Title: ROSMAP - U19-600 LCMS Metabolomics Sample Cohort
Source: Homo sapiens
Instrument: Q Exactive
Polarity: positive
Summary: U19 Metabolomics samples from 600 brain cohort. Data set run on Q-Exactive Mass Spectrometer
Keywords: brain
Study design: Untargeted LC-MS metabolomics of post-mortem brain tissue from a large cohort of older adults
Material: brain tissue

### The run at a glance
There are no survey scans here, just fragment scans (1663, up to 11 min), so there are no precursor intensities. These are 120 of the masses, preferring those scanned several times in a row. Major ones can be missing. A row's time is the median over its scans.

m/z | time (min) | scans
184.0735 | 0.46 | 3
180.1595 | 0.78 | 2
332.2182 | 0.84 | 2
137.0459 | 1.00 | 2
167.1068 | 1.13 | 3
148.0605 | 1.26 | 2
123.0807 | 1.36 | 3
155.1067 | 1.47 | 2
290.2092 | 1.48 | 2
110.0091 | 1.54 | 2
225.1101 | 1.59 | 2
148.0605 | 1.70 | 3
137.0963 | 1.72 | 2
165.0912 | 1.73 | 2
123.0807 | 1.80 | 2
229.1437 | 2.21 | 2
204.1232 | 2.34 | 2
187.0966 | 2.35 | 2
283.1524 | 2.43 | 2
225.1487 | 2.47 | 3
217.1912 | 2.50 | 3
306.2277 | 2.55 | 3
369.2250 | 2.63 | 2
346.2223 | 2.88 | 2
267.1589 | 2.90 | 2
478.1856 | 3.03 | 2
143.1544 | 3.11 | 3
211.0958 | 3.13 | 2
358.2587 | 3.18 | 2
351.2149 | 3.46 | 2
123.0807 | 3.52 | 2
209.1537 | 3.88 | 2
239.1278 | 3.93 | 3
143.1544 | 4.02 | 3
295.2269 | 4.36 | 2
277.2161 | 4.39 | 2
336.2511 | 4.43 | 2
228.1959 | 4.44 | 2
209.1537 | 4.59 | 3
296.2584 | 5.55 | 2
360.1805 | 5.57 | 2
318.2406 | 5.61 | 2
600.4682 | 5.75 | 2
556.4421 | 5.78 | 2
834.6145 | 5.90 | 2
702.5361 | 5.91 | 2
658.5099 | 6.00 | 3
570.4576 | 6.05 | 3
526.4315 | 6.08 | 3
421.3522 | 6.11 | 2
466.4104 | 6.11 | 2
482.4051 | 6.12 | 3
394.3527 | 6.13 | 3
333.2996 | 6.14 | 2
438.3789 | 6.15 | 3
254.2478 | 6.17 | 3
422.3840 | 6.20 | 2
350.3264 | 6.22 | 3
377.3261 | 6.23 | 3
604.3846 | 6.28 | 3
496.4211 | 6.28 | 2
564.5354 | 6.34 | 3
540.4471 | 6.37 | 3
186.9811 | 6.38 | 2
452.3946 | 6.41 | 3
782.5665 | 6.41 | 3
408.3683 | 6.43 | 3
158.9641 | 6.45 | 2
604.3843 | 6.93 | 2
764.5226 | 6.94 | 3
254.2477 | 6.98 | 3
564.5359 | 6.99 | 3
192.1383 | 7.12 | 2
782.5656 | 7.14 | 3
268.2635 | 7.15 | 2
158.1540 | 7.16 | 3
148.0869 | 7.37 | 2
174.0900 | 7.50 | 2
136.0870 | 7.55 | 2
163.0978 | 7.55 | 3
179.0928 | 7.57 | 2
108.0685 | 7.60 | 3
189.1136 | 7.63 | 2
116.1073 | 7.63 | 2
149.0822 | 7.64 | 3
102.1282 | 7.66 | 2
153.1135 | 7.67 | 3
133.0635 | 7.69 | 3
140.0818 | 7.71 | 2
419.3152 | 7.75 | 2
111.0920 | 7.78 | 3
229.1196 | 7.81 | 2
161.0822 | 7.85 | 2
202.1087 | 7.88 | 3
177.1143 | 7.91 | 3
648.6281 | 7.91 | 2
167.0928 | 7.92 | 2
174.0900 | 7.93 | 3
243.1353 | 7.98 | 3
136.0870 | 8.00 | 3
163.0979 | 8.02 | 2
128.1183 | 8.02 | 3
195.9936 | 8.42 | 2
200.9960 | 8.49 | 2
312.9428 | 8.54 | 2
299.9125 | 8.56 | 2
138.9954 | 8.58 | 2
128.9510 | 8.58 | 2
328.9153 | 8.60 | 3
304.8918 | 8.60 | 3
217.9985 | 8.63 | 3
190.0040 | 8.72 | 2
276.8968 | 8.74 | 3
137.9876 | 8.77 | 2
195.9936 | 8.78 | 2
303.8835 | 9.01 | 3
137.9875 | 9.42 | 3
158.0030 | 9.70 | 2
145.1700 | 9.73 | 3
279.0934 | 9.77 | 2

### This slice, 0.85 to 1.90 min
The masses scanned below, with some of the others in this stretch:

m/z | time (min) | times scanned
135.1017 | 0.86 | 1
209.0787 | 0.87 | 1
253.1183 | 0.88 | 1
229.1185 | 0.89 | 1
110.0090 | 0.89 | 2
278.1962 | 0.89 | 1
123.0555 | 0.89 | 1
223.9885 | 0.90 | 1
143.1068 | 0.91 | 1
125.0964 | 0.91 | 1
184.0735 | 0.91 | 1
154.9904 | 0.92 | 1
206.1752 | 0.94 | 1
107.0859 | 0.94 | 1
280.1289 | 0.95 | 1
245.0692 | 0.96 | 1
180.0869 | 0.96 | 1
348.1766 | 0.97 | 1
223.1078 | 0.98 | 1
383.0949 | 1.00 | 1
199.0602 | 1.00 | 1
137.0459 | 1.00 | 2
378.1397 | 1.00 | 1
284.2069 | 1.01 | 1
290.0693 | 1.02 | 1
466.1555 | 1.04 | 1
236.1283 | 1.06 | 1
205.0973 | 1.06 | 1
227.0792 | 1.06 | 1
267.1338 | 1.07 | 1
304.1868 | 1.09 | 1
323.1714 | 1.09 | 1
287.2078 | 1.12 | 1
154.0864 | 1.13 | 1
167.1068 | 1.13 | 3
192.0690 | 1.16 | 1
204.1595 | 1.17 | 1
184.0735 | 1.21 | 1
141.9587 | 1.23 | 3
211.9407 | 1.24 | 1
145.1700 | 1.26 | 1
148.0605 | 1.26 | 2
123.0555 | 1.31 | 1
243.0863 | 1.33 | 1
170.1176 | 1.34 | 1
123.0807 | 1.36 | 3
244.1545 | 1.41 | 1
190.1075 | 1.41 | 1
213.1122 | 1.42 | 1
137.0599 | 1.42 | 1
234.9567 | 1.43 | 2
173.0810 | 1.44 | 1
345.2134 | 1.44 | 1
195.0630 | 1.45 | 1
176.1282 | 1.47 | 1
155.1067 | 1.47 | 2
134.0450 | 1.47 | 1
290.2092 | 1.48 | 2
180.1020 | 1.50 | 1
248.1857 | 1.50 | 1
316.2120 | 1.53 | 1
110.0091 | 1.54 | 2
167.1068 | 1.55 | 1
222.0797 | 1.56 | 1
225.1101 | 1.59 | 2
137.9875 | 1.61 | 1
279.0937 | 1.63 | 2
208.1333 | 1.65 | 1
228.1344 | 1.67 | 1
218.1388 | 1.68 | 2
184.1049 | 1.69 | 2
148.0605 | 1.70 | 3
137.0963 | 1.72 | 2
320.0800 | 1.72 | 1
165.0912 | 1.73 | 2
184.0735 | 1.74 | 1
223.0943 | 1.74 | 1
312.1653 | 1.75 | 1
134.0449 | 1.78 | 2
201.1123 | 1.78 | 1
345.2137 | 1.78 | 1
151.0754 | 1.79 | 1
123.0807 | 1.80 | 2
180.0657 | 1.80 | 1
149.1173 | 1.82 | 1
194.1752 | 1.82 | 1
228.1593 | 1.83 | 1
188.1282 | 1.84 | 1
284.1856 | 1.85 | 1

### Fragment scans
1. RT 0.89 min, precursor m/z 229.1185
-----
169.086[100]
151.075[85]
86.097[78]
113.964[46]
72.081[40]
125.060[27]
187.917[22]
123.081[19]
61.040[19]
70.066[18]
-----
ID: Ion C10H17N2O4+, likely [M+H]+ of C10H16N2O4; structure open.
Assigned peaks: 169.086 = C9H13O3+ loss of CH4N2O | 151.075 = C9H11O2+ loss of CH6N2O2 | 125.060 = C7H9O2+ loss of C3H8N2O2 | 123.081 = C8H11O+ loss of C2H6N2O3 | 86.097 = C5H12N+ loss of C5H5NO4 | 72.081 = C4H10N+ loss of C6H7NO4 | 70.066 = C4H8N+ loss of C6H9NO4

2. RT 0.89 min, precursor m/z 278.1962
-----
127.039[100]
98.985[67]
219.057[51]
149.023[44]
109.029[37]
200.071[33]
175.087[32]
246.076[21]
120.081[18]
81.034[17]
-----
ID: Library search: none. No confident formula.

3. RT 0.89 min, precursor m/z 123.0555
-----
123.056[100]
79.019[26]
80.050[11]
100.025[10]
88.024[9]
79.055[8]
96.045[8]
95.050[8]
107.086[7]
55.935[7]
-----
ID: Likely Nicotinamide, NC(=O)c1cccnc1 (C6H6N2O, [M+H]+).

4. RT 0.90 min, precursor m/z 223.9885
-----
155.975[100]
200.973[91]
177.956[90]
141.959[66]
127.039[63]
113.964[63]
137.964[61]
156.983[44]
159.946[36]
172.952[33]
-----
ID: Reads as inorganic or metal-containing ion.

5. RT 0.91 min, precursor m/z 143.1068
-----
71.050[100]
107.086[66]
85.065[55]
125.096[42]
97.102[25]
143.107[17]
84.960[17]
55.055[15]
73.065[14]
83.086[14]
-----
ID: Ion C8H15O2+, likely [M+H]+ of C8H14O2; structure open.
Assigned peaks: 143.107 = C8H15O2+ precursor | 125.096 = C8H13O+ loss of H2O | 107.086 = C8H11+ loss of 2 H2O | 97.102 = C7H13+ loss of CH2O2 | 85.065 = C5H9O+ loss of C3H6O | 83.086 = C6H11+ loss of C2H4O2 | 73.065 = C4H9O+ loss of C4H6O | 71.050 = C4H7O+ loss of C4H8O | 55.055 = C4H7+ loss of C4H8O2

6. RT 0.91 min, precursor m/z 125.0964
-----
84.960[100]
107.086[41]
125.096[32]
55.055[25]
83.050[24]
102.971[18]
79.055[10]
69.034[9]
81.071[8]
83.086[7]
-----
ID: Comes out with scan 5, and the two masses fit one molecule, C8H14O2, as [M+H]+ there and [M+H-H2O]+ here. That would make the ion C8H13O+.

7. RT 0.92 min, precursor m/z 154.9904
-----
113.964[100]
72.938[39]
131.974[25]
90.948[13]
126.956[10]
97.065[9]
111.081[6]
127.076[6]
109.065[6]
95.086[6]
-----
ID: Reads as inorganic or metal-containing ion.

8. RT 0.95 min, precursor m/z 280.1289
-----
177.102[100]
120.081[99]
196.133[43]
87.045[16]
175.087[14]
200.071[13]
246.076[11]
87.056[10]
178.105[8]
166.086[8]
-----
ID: Tentatively asparaginyl-phenylalanine, NC(=O)CC(N)C(=O)NC(Cc1ccccc1)C(=O)O or a related isomer (C13H17N3O4, [M+H]+).
Assigned peaks: 200.071 = C12H10NO2+ | 196.133 = C11H18NO2+ loss of C2N2O2 | 177.102 = C10H13N2O+ loss of C3H5NO3 | 175.087 = C10H11N2O+ loss of C3H7NO3 | 166.086 = C9H12NO2+ loss of C4H6N2O2 | 120.081 = C8H10N+ loss of C5H8N2O4 | 87.056 = C3H7N2O+ loss of C10H11NO3 | 87.045 = C4H7O2+ loss of C9H11N3O2

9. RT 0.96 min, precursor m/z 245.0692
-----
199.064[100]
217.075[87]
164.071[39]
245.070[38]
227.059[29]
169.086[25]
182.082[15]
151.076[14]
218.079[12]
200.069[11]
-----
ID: Reads as metal adduct ion. This scan alone may not settle the call.

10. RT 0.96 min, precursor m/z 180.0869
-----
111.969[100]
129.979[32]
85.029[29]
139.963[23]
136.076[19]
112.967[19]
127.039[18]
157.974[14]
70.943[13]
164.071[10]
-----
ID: Ion formula probably C6H14NO5+. Much of the strong signal is not assigned to this ion.

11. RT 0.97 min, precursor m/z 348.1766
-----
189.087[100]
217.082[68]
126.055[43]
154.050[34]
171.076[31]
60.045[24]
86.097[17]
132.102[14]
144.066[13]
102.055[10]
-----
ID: Ion C14H26N3O7+, likely [M+H]+ of C14H25N3O7; structure open.
Assigned peaks: 217.082 = C8H13N2O5+ loss of C6H13NO2 | 189.087 = C7H13N2O4+ loss of C7H13NO3 | 171.076 = C7H11N2O3+ loss of C7H15NO4 | 154.050 = C7H8NO3+ loss of C7H18N2O4 | 144.066 = C6H10NO3+ | 132.102 = C6H14NO2+ | 126.055 = C6H8NO2+ | 102.055 = C4H8NO2+ | 86.097 = C5H12N+ | 60.045 = C2H6NO+
Ranked candidates for C14H25N3O7 [M+H]+: Ser-Glu-Leu, CC(C)CC(NC(=O)C(CCC(=O)O)NC(=O)C(N)CO)C(=O)O: 24% | Ser-Glu-Ile, CCC(C)C(NC(=O)C(CCC(=O)O)NC(=O)C(N)CO)C(=O)O: 7% | none of these: 69%

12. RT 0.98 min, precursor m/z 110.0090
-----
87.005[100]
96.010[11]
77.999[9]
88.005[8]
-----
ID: Probably not a sample metabolite as such: magnesium adduct ion, MgC3H4NO2+.

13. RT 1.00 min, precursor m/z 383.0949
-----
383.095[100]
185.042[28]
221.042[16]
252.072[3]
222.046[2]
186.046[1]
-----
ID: Ion C15H20NaO10+, likely [M+Na]+ of C15H20O10; structure open.
Assigned peaks: 383.095 = C15H20NaO10+ precursor | 221.042 = C9H10NaO5+ loss of C6H10O5 | 185.042 = C6H10NaO5+ loss of C9H10O5
Ranked candidates for C15H20O10 [M+Na]+: Benzoic acid + 1O, 2MeO, O-Hex, COc1cc(C(=O)OC2OC(CO)C(O)C(O)C2O)cc(OC)c1O: 11% | Glucosyringic acid, COc1cc(C(=O)O)cc(OC)c1OC1OC(CO)C(O)C(O)C1O: 10% | COc1cc(C(=O)OC2OC(CO)C(O)C(O)C2O)cc(O)c1OC: 5% | none of these: 74%

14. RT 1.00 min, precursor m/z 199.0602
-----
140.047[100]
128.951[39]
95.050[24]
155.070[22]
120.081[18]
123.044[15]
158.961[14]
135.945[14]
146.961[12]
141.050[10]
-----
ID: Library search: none. No confident formula. Losses from the precursor: CO2 to 155.070. Small ions: 155.070 C8H11O3+, 123.044 C7H7O2+, 120.081 C8H10N+, 95.050 C6H7O+.

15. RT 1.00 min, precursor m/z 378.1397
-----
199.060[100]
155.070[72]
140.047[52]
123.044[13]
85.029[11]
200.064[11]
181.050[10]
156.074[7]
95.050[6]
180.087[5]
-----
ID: Elutes with scan 13, and the two masses fit one molecule, C15H20O10, as [M+Na]+ there and [M+NH4]+ here. Glucosyringic acid, COc1cc(C(=O)O)cc(OC)c1OC1OC(CO)C(O)C(O)C1O or a close isomer (C15H20O10, [M+NH4]+). Likely class: Tannins.
Assigned peaks: 199.060 = C9H11O5+ loss of C6H13NO5 | 181.050 = C9H9O4+ loss of C6H15NO6 | 180.087 = C6H14NO5+ loss of C9H10O5 | 155.070 = C8H11O3+ | 140.047 = C7H8O3+• | 123.044 = C7H7O2+ | 95.050 = C6H7O+ | 85.029 = C4H5O2+
Ranked candidates for C15H20O10 [M+NH4]+: Glucosyringic acid, COc1cc(C(=O)O)cc(OC)c1OC1OC(CO)C(O)C(O)C1O: 40% | Benzoic acid + 1O, 2MeO, O-Hex, COc1cc(C(=O)OC2OC(CO)C(O)C(O)C2O)cc(OC)c1O: 12% | none of these: 48%

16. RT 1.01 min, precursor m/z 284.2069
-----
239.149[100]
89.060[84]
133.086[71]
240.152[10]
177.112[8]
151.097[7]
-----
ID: [M+NH4]+ of C12H26O6; best candidate, uncertain: 3,6,9,12,15-Pentaoxaheptadecan-1-ol, CCOCCOCCOCCOCCOCCO.
Assigned peaks: 239.149 = C10H23O6+ loss of C2H7N | 151.097 = C6H15O4+ loss of C6H15NO2 | 133.086 = C6H13O3+ | 89.060 = C4H9O2+
Ranked candidates for C12H26O6 [M+NH4]+: 3,6,9,12,15-Pentaoxaheptadecan-1-ol, CCOCCOCCOCCOCCOCCO: 55% | none of these: 45%

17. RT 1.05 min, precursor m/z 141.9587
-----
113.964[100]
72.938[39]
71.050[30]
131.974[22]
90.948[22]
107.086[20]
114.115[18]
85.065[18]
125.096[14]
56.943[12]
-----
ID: Probably not a sample metabolite as such: iron adduct ion, FeC3H4NO2+.

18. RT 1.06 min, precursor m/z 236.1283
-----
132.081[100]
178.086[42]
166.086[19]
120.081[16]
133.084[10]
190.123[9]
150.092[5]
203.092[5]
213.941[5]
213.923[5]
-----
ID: Likely 2-(3-oxobutylamino)-3-phenylpropanoic acid, CC(=O)CCNC(Cc1ccccc1)C(=O)O (C13H17NO3, [M+H]+).
Assigned peaks: 190.123 = C12H16NO+ loss of CH2O2 | 178.086 = C10H12NO2+ loss of C3H6O | 166.086 = C9H12NO2+ loss of C4H6O | 150.092 = C9H12NO+ loss of C4H6O2 | 132.081 = C9H10N+ loss of C4H8O3 | 120.081 = C8H10N+ phenylalanine immonium
Ranked candidates for C13H17NO3 [M+H]+: 2-(3-oxobutylamino)-3-phenylpropanoic acid, CC(=O)CCNC(Cc1ccccc1)C(=O)O: 72% | none of these: 28%

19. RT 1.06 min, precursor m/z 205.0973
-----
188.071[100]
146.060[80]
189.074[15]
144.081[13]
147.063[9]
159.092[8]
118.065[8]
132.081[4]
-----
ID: [M+H]+, C11H12N2O2, NC(Cc1c[nH]c2ccccc12)C(=O)O, Tryptophan [level 2] The isomer O=C(O)CNCc1c[nH]c2ccccc12 fits about as well.
Assigned peaks: 188.071 = C11H10NO2+ loss of NH3 | 159.092 = C10H11N2+ loss of CH2O2 | 146.060 = C9H8NO+ loss of C2H5NO | 144.081 = C10H10N+ loss of CH3NO2 | 132.081 = C9H10N+ loss of C2H3NO2 | 118.065 = C8H8N+ loss of C3H5NO2

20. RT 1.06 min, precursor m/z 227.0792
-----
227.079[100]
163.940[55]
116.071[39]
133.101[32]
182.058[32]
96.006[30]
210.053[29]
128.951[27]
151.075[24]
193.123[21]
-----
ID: Comes out with scan 19, and the two masses fit one molecule, C11H12N2O2, as [M+H]+ there and [M+Na]+ here. The ion is then C11H12N2NaO2+.

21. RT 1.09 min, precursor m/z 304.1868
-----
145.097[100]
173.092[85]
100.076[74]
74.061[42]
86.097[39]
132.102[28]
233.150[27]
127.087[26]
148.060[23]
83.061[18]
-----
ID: Tentatively Ala-Thr-Leu, CC(C)CC(NC(=O)C(NC(=O)C(C)N)C(C)O)C(=O)O or a related isomer (C13H25N3O5, [M+H]+).
Assigned peaks: 233.150 = C10H21N2O4+ loss of C3H5NO | 173.092 = C7H13N2O3+ loss of C6H13NO2 | 148.060 = C5H10NO4+ loss of C8H16N2O | 145.097 = C6H13N2O2+ loss of C7H13NO3 | 132.102 = C6H14NO2+ loss of C7H12N2O3 | 127.087 = C6H11N2O+ loss of C7H15NO4 | 100.076 = C5H10NO+ | 86.097 = C5H12N+ | 83.061 = C4H7N2+ | 74.061 = C3H8NO+
Ranked candidates for C13H25N3O5 [M+H]+: Ala-Thr-Leu, CC(C)CC(NC(=O)C(NC(=O)C(C)N)C(C)O)C(=O)O: 27% | Ala-Thr-Ile, CCC(C)C(NC(=O)C(NC(=O)C(C)N)C(C)O)C(=O)O: 7% | none of these: 66%

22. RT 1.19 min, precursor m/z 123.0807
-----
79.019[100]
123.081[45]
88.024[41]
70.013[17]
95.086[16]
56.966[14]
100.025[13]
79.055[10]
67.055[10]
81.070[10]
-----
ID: Ion C8H11O+, likely [M+H]+ of C8H10O; structure open.
Assigned peaks: 123.081 = C8H11O+ precursor | 95.086 = C7H11+ loss of CO | 81.070 = C6H9+ loss of C2H2O | 79.055 = C6H7+ loss of C2H4O | 79.019 = C5H3O+ loss of C3H8 | 67.055 = C5H7+ loss of C3H4O

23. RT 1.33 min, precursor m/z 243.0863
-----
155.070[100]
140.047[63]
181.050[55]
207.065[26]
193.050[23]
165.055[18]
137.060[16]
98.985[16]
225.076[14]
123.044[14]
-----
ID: Ion C11H15O6+, likely [M+H]+ of C11H14O6; structure open.
Assigned peaks: 225.076 = C11H13O5+ loss of H2O | 207.065 = C11H11O4+ loss of 2 H2O | 193.050 = C10H9O4+ | 181.050 = C9H9O4+ loss of C2H6O2 | 165.055 = C9H9O3+ loss of C2H6O3 | 155.070 = C8H11O3+ loss of C3H4O3 | 140.047 = C7H8O3+• | 137.060 = C8H9O2+ loss of C3H6O4 | 123.044 = C7H7O2+ loss of C4H8O4
Ranked candidates for C11H14O6 [M+H]+: 2,3-dihydroxy-1-(4-hydroxy-3,5-dimethoxyphenyl)propan-1-one, COc1cc(C(=O)C(O)CO)cc(OC)c1O: 44% | none of these: 56%

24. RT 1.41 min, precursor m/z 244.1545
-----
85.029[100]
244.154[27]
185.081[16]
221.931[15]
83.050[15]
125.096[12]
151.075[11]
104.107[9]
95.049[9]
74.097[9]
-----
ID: Lipid: CAR 5:1 (C12H21NO4, [M+H]+).
Assigned peaks: 244.154 = C12H22NO4+ precursor | 185.081 = C9H13O4+ loss of C3H9N | 151.075 = C9H11O2+ | 125.096 = C8H13O+ loss of C4H9NO3 | 104.107 = C5H14NO+ loss of C7H8O3 | 95.049 = C6H7O+ loss of C6H15NO3 | 85.029 = C4H5O2+ loss of C8H17NO2 | 83.050 = C5H7O+ loss of C7H15NO3 | 74.097 = C4H12N+ loss of C8H10O4

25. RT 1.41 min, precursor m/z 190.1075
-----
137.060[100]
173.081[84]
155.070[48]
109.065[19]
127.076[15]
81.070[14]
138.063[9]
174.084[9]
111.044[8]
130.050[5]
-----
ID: The ion is C8H16NO4+.
Assigned peaks: 173.081 = C8H13O4+ loss of NH3 | 155.070 = C8H11O3+ loss of H2O + NH3 | 137.060 = C8H9O2+ loss of 2 H2O + NH3 | 127.076 = C7H11O2+ loss of CH5NO2 | 111.044 = C6H7O2+ | 109.065 = C7H9O+ | 81.070 = C6H9+ loss of C2H7NO4

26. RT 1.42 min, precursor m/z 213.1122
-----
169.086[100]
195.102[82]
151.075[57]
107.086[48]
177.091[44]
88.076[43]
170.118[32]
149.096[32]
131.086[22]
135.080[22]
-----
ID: Ion C11H17O4+, likely [M+H]+ of C11H16O4; structure open.
Assigned peaks: 195.102 = C11H15O3+ loss of H2O | 177.091 = C11H13O2+ loss of 2 H2O | 169.086 = C9H13O3+ loss of C2H4O | 151.075 = C9H11O2+ loss of C2H6O2 | 149.096 = C10H13O+ loss of CH2O2 + H2O | 135.080 = C9H11O+ loss of C2H6O3 | 131.086 = C10H11+ | 107.086 = C8H11+ loss of C3H6O4
Ranked candidates for C11H16O4 [M+H]+: Piterrione D, CC(=O)CCC1=C(CC(C)O)C(=O)OC1: 14% | 6,7-dihydroxy-2-propyl-2,4-octadien-4-olide, CCCC1=CC(=CC(O)C(C)O)OC1=O: 4% | none of these: 82%

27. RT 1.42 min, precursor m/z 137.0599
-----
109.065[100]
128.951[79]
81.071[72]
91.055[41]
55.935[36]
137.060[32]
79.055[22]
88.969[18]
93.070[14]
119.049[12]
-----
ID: The ion is C8H9O2+.
Assigned peaks: 137.060 = C8H9O2+ precursor | 119.049 = C8H7O+ loss of H2O | 109.065 = C7H9O+ loss of CO | 93.070 = C7H9+ loss of CO2 | 91.055 = C7H7+ loss of CH2O2 | 81.071 = C6H9+ loss of C2O2 | 79.055 = C6H7+ loss of C2H2O2

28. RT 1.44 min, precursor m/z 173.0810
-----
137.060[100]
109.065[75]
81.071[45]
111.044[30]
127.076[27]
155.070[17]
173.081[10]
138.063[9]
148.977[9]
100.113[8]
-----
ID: The ion is C8H13O4+.
Assigned peaks: 173.081 = C8H13O4+ precursor | 155.070 = C8H11O3+ loss of H2O | 137.060 = C8H9O2+ loss of 2 H2O | 127.076 = C7H11O2+ loss of CH2O2 | 111.044 = C6H7O2+ loss of C2H6O2 | 109.065 = C7H9O+ loss of CH2O2 + H2O | 81.071 = C6H9+ loss of C2H4O4

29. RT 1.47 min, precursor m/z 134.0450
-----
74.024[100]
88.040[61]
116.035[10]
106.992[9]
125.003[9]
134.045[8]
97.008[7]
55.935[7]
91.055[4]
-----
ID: Best structure, with high confidence: Aspartic acid, NC(CC(=O)O)C(=O)O (C4H7NO4, [M+H]+).
Assigned peaks: 134.045 = C4H8NO4+ precursor | 116.035 = C4H6NO3+ loss of H2O | 88.040 = C3H6NO2+ loss of CH2O2 | 74.024 = C2H4NO2+ loss of C2H4O2
Ranked candidates for C4H7NO4 [M+H]+: Aspartic acid, NC(CC(=O)O)C(=O)O: 96% | none of these: 4%

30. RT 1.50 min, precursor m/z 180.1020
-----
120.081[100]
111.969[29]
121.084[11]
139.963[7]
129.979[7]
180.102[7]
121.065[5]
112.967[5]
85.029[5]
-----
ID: Best structure, with high confidence: Methyl l-phenylalaninate, COC(=O)C(N)Cc1ccccc1 (C10H13NO2, [M+H]+).
Assigned peaks: 180.102 = C10H14NO2+ precursor | 121.065 = C8H9O+ loss of C2H5NO | 120.081 = C8H10N+ phenylalanine immonium | 85.029 = C4H5O2+ loss of C6H9N
Ranked candidates for C10H13NO2 [M+H]+: Methyl l-phenylalaninate, COC(=O)C(N)Cc1ccccc1: 99% | none of these: 1%

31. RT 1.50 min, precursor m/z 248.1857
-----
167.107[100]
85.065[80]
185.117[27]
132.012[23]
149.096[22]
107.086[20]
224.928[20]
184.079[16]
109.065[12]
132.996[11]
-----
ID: Ion C12H26NO4+, likely [M+NH4]+ of C12H22O4; structure open.
Assigned peaks: 185.117 = C10H17O3+ | 167.107 = C10H15O2+ | 149.096 = C10H13O+ | 109.065 = C7H9O+ | 107.086 = C8H11+ | 85.065 = C5H9O+ loss of C7H17NO3

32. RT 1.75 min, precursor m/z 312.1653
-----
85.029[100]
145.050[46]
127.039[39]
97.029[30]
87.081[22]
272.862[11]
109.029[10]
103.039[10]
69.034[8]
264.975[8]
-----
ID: Ion C12H26NO8+, likely [M+NH4]+ of C12H22O8; structure open.
Assigned peaks: 145.050 = C6H9O4+ | 127.039 = C6H7O3+ | 109.029 = C6H5O2+ | 103.039 = C4H7O3+ | 97.029 = C5H5O2+ | 87.081 = C5H11O+ | 85.029 = C4H5O2+ | 69.034 = C4H5O+

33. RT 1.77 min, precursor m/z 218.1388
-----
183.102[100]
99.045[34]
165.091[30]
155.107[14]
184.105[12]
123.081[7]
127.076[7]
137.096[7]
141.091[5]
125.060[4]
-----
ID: Ion C10H20NO4+, likely [M+NH4]+ of C10H16O4; structure open.
Assigned peaks: 183.102 = C10H15O3+ loss of H2O + NH3 | 165.091 = C10H13O2+ loss of 2 H2O + NH3 | 155.107 = C9H15O2+ loss of CH5NO2 | 141.091 = C8H13O2+ loss of C2H7NO2 | 137.096 = C9H13O+ | 127.076 = C7H11O2+ loss of C3H9NO2 | 125.060 = C7H9O2+ | 123.081 = C8H11O+ | 99.045 = C5H7O2+ loss of C5H13NO2
Ranked candidates for C10H16O4 [M+NH4]+: 6,9-dioxo-decanoic acid, CC(=O)CCC(=O)CCCCC(=O)O: 18% | none of these: 82%

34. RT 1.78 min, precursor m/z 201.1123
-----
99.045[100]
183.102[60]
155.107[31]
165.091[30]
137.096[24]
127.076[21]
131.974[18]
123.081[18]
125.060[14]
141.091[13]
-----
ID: The ion is C10H17O4+.
Assigned peaks: 183.102 = C10H15O3+ loss of H2O | 165.091 = C10H13O2+ loss of 2 H2O | 155.107 = C9H15O2+ loss of CH2O2 | 141.091 = C8H13O2+ loss of C2H4O2 | 137.096 = C9H13O+ loss of CH2O2 + H2O | 127.076 = C7H11O2+ loss of C3H6O2 | 125.060 = C7H9O2+ loss of C3H8O2 | 123.081 = C8H11O+ loss of C2H6O3 | 99.045 = C5H7O2+ loss of C5H10O2

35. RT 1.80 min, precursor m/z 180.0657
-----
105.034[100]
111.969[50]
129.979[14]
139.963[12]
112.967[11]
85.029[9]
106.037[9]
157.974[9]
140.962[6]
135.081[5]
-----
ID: The ion is C9H10NO3+.
Assigned peaks: 105.034 = C7H5O+ loss of C2H5NO2 | 85.029 = C4H5O2+ loss of C5H5NO

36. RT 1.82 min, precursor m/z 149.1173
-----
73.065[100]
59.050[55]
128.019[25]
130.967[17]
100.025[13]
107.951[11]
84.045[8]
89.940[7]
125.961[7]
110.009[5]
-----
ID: Ion C7H17O3+, likely [M+H]+ of C7H16O3; structure open.
Assigned peaks: 73.065 = C4H9O+ loss of C3H8O2 | 59.050 = C3H7O+ loss of C4H10O2

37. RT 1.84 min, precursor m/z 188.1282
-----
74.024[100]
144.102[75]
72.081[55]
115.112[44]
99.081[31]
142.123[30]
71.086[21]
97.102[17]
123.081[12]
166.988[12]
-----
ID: Ion C9H18NO3+, likely [M+H]+ of C9H17NO3; structure open. Likely class: Carboxylic acids and derivatives.
Assigned peaks: 144.102 = C7H14NO2+ loss of C2H4O | 142.123 = C8H16NO+ loss of CH2O2 | 123.081 = C8H11O+ | 115.112 = C7H15O+ loss of C2H3NO2 | 99.081 = C6H11O+ loss of C3H7NO2 | 97.102 = C7H13+ loss of C2H5NO3 | 74.024 = C2H4NO2+ loss of C7H14O | 72.081 = C4H10N+ loss of C5H8O3 | 71.086 = C5H11+ loss of C4H7NO3
Ranked candidates for C9H17NO3 [M+H]+: 2-amino-4-oxononanoic acid, CCCCCC(=O)CC(N)C(=O)O: 23% | none of these: 77%

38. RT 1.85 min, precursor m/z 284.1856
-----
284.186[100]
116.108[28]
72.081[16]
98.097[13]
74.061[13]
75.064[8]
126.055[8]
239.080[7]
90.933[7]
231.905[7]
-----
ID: The ion is C15H26NO4+.
Assigned peaks: 284.186 = C15H26NO4+ precursor | 126.055 = C6H8NO2+ loss of C9H18O2 | 116.108 = C6H14NO+ loss of C9H12O3 | 98.097 = C6H12N+ loss of C9H14O4 | 74.061 = C3H8NO+ | 72.081 = C4H10N+

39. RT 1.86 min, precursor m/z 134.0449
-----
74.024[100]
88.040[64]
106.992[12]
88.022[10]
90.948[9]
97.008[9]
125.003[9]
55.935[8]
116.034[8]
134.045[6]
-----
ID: Best structure, with high confidence: Aspartic acid, NC(CC(=O)O)C(=O)O (C4H7NO4, [M+H]+). Likely class: Carboxylic acids and derivatives.
Assigned peaks: 134.045 = C4H8NO4+ precursor | 116.034 = C4H6NO3+ loss of H2O | 88.040 = C3H6NO2+ loss of CH2O2 | 74.024 = C2H4NO2+ loss of C2H4O2
Ranked candidates for C4H7NO4 [M+H]+: Aspartic acid, NC(CC(=O)O)C(=O)O: 96% | none of these: 4%

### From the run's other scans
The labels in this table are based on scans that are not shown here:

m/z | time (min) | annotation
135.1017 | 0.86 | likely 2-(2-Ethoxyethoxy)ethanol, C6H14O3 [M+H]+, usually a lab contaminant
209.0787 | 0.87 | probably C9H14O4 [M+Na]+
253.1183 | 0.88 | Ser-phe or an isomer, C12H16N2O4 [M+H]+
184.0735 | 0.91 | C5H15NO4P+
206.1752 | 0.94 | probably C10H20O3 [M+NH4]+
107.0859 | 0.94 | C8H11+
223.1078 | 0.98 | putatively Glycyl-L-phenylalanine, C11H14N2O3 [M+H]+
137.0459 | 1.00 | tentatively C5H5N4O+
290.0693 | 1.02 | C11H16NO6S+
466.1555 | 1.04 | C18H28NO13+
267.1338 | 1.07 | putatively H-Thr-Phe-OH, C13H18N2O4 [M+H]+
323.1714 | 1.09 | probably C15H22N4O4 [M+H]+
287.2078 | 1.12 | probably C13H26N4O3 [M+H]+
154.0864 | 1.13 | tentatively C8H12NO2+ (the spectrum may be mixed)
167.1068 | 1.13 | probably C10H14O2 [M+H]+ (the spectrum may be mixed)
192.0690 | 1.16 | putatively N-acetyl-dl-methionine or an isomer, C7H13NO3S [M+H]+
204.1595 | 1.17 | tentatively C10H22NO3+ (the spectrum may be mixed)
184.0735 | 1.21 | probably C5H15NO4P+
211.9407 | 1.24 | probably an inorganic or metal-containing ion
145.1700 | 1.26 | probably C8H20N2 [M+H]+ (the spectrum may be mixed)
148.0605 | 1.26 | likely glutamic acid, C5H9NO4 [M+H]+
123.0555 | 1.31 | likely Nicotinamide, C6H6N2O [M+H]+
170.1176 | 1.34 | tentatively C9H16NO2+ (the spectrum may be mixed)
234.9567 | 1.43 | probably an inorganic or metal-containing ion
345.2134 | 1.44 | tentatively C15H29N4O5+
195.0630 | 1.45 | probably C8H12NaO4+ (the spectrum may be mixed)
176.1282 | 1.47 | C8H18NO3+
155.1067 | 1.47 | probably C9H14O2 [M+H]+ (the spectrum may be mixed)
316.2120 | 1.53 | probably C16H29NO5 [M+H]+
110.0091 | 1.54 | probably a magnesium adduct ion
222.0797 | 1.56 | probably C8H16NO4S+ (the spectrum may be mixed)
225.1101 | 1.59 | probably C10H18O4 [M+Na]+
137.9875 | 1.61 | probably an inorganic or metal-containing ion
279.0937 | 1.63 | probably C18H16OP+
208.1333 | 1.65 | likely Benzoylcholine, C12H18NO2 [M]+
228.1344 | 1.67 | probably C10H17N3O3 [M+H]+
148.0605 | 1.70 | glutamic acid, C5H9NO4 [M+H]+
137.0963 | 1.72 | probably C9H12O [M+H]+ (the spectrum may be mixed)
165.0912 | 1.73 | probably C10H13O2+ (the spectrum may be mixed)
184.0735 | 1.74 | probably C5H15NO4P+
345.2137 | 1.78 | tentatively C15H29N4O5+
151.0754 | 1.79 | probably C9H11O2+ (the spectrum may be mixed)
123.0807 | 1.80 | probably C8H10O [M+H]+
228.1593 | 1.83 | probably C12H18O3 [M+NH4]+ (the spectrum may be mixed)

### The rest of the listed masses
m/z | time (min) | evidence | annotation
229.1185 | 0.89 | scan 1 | probably C10H16N2O4 [M+H]+
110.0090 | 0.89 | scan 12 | probably a magnesium adduct ion
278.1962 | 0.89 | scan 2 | no label
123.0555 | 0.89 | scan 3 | likely Nicotinamide, C6H6N2O [M+H]+
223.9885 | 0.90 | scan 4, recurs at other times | probably an inorganic or metal-containing ion (perhaps background, or a peak's tail)
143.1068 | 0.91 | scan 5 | probably C8H14O2 [M+H]+
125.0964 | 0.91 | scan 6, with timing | probably [M+H-H2O]+ of the molecule that gives 143.1068 (C8H14O2)
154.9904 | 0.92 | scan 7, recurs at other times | probably an inorganic or metal-containing ion (perhaps background, or a peak's tail)
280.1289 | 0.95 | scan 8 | tentatively asparaginyl-phenylalanine or an isomer, C13H17N3O4 [M+H]+
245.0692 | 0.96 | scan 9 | probably a metal adduct ion
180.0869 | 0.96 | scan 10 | tentatively C6H14NO5+ (the spectrum may be mixed)
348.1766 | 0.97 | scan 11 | probably C14H25N3O7 [M+H]+
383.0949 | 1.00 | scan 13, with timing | probably [M+Na]+ of the molecule that gives 378.1397 (Glucosyringic acid or an isomer)
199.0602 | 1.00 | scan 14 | no label
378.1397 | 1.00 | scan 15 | Glucosyringic acid or an isomer, C15H20O10 [M+NH4]+
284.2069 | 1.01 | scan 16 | tentatively 3,6,9,12,15-Pentaoxaheptadecan-1-ol, C12H26O6 [M+NH4]+, usually a lab contaminant
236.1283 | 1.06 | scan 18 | likely 2-(3-oxobutylamino)-3-phenylpropanoic acid, C13H17NO3 [M+H]+
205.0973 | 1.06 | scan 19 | putatively Tryptophan or an isomer, C11H12N2O2 [M+H]+
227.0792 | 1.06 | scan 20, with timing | probably [M+Na]+ of the molecule that gives 205.0973 (putatively Tryptophan or an isomer)
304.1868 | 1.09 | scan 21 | tentatively Ala-Thr-Leu or an isomer, C13H25N3O5 [M+H]+
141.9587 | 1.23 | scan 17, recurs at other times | probably an iron adduct ion (perhaps background, or a peak's tail)
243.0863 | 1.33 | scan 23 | probably C11H14O6 [M+H]+
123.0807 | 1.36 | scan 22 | probably C8H10O [M+H]+
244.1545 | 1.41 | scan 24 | CAR 5:1, C12H21NO4 [M+H]+
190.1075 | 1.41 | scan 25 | C8H16NO4+
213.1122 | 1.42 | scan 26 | probably C11H16O4 [M+H]+
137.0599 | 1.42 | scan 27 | C8H9O2+
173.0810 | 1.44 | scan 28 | C8H13O4+
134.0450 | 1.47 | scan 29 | Aspartic acid, C4H7NO4 [M+H]+
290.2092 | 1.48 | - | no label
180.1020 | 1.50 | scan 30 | Methyl l-phenylalaninate, C10H13NO2 [M+H]+
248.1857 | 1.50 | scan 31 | probably C12H22O4 [M+NH4]+
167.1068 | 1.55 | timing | probably [M+H-2H2O]+ of the molecule that gives 225.1101 (C10H18O4)
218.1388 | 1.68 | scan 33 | probably C10H16O4 [M+NH4]+
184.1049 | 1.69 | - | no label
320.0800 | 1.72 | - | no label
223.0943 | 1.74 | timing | probably [M+Na]+ of the molecule that gives 218.1388 (C10H16O4)
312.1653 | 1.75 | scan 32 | probably C12H22O8 [M+NH4]+
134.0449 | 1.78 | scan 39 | Aspartic acid, C4H7NO4 [M+H]+
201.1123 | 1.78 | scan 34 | C10H17O4+
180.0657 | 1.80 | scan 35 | C9H10NO3+
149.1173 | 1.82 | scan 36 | probably C7H16O3 [M+H]+
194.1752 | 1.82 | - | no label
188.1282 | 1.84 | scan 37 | probably C9H17NO3 [M+H]+
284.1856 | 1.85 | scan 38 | C15H26NO4+

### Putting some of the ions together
- At 0.91 min, 2 masses probably come from one molecule, C8H14O2: 143.1068 [M+H]+ and 125.0964 [M+H-H2O]+.
- At 1.00 min, 2 masses probably come from one molecule, Glucosyringic acid or an isomer (C15H20O10): 378.1397 [M+NH4]+ and 383.0949 [M+Na]+.
- At 1.06 min, 2 masses probably come from one molecule, putatively Tryptophan or an isomer (C11H12N2O2): 205.0973 [M+H]+ and 227.0792 [M+Na]+.
- At 1.59 min, 2 masses probably come from one molecule, C10H18O4: 225.1101 [M+Na]+ and 167.1068 [M+H-2H2O]+.
- At 1.68 min, 2 masses probably come from one molecule, C10H16O4: 218.1388 [M+NH4]+ and 223.0943 [M+Na]+.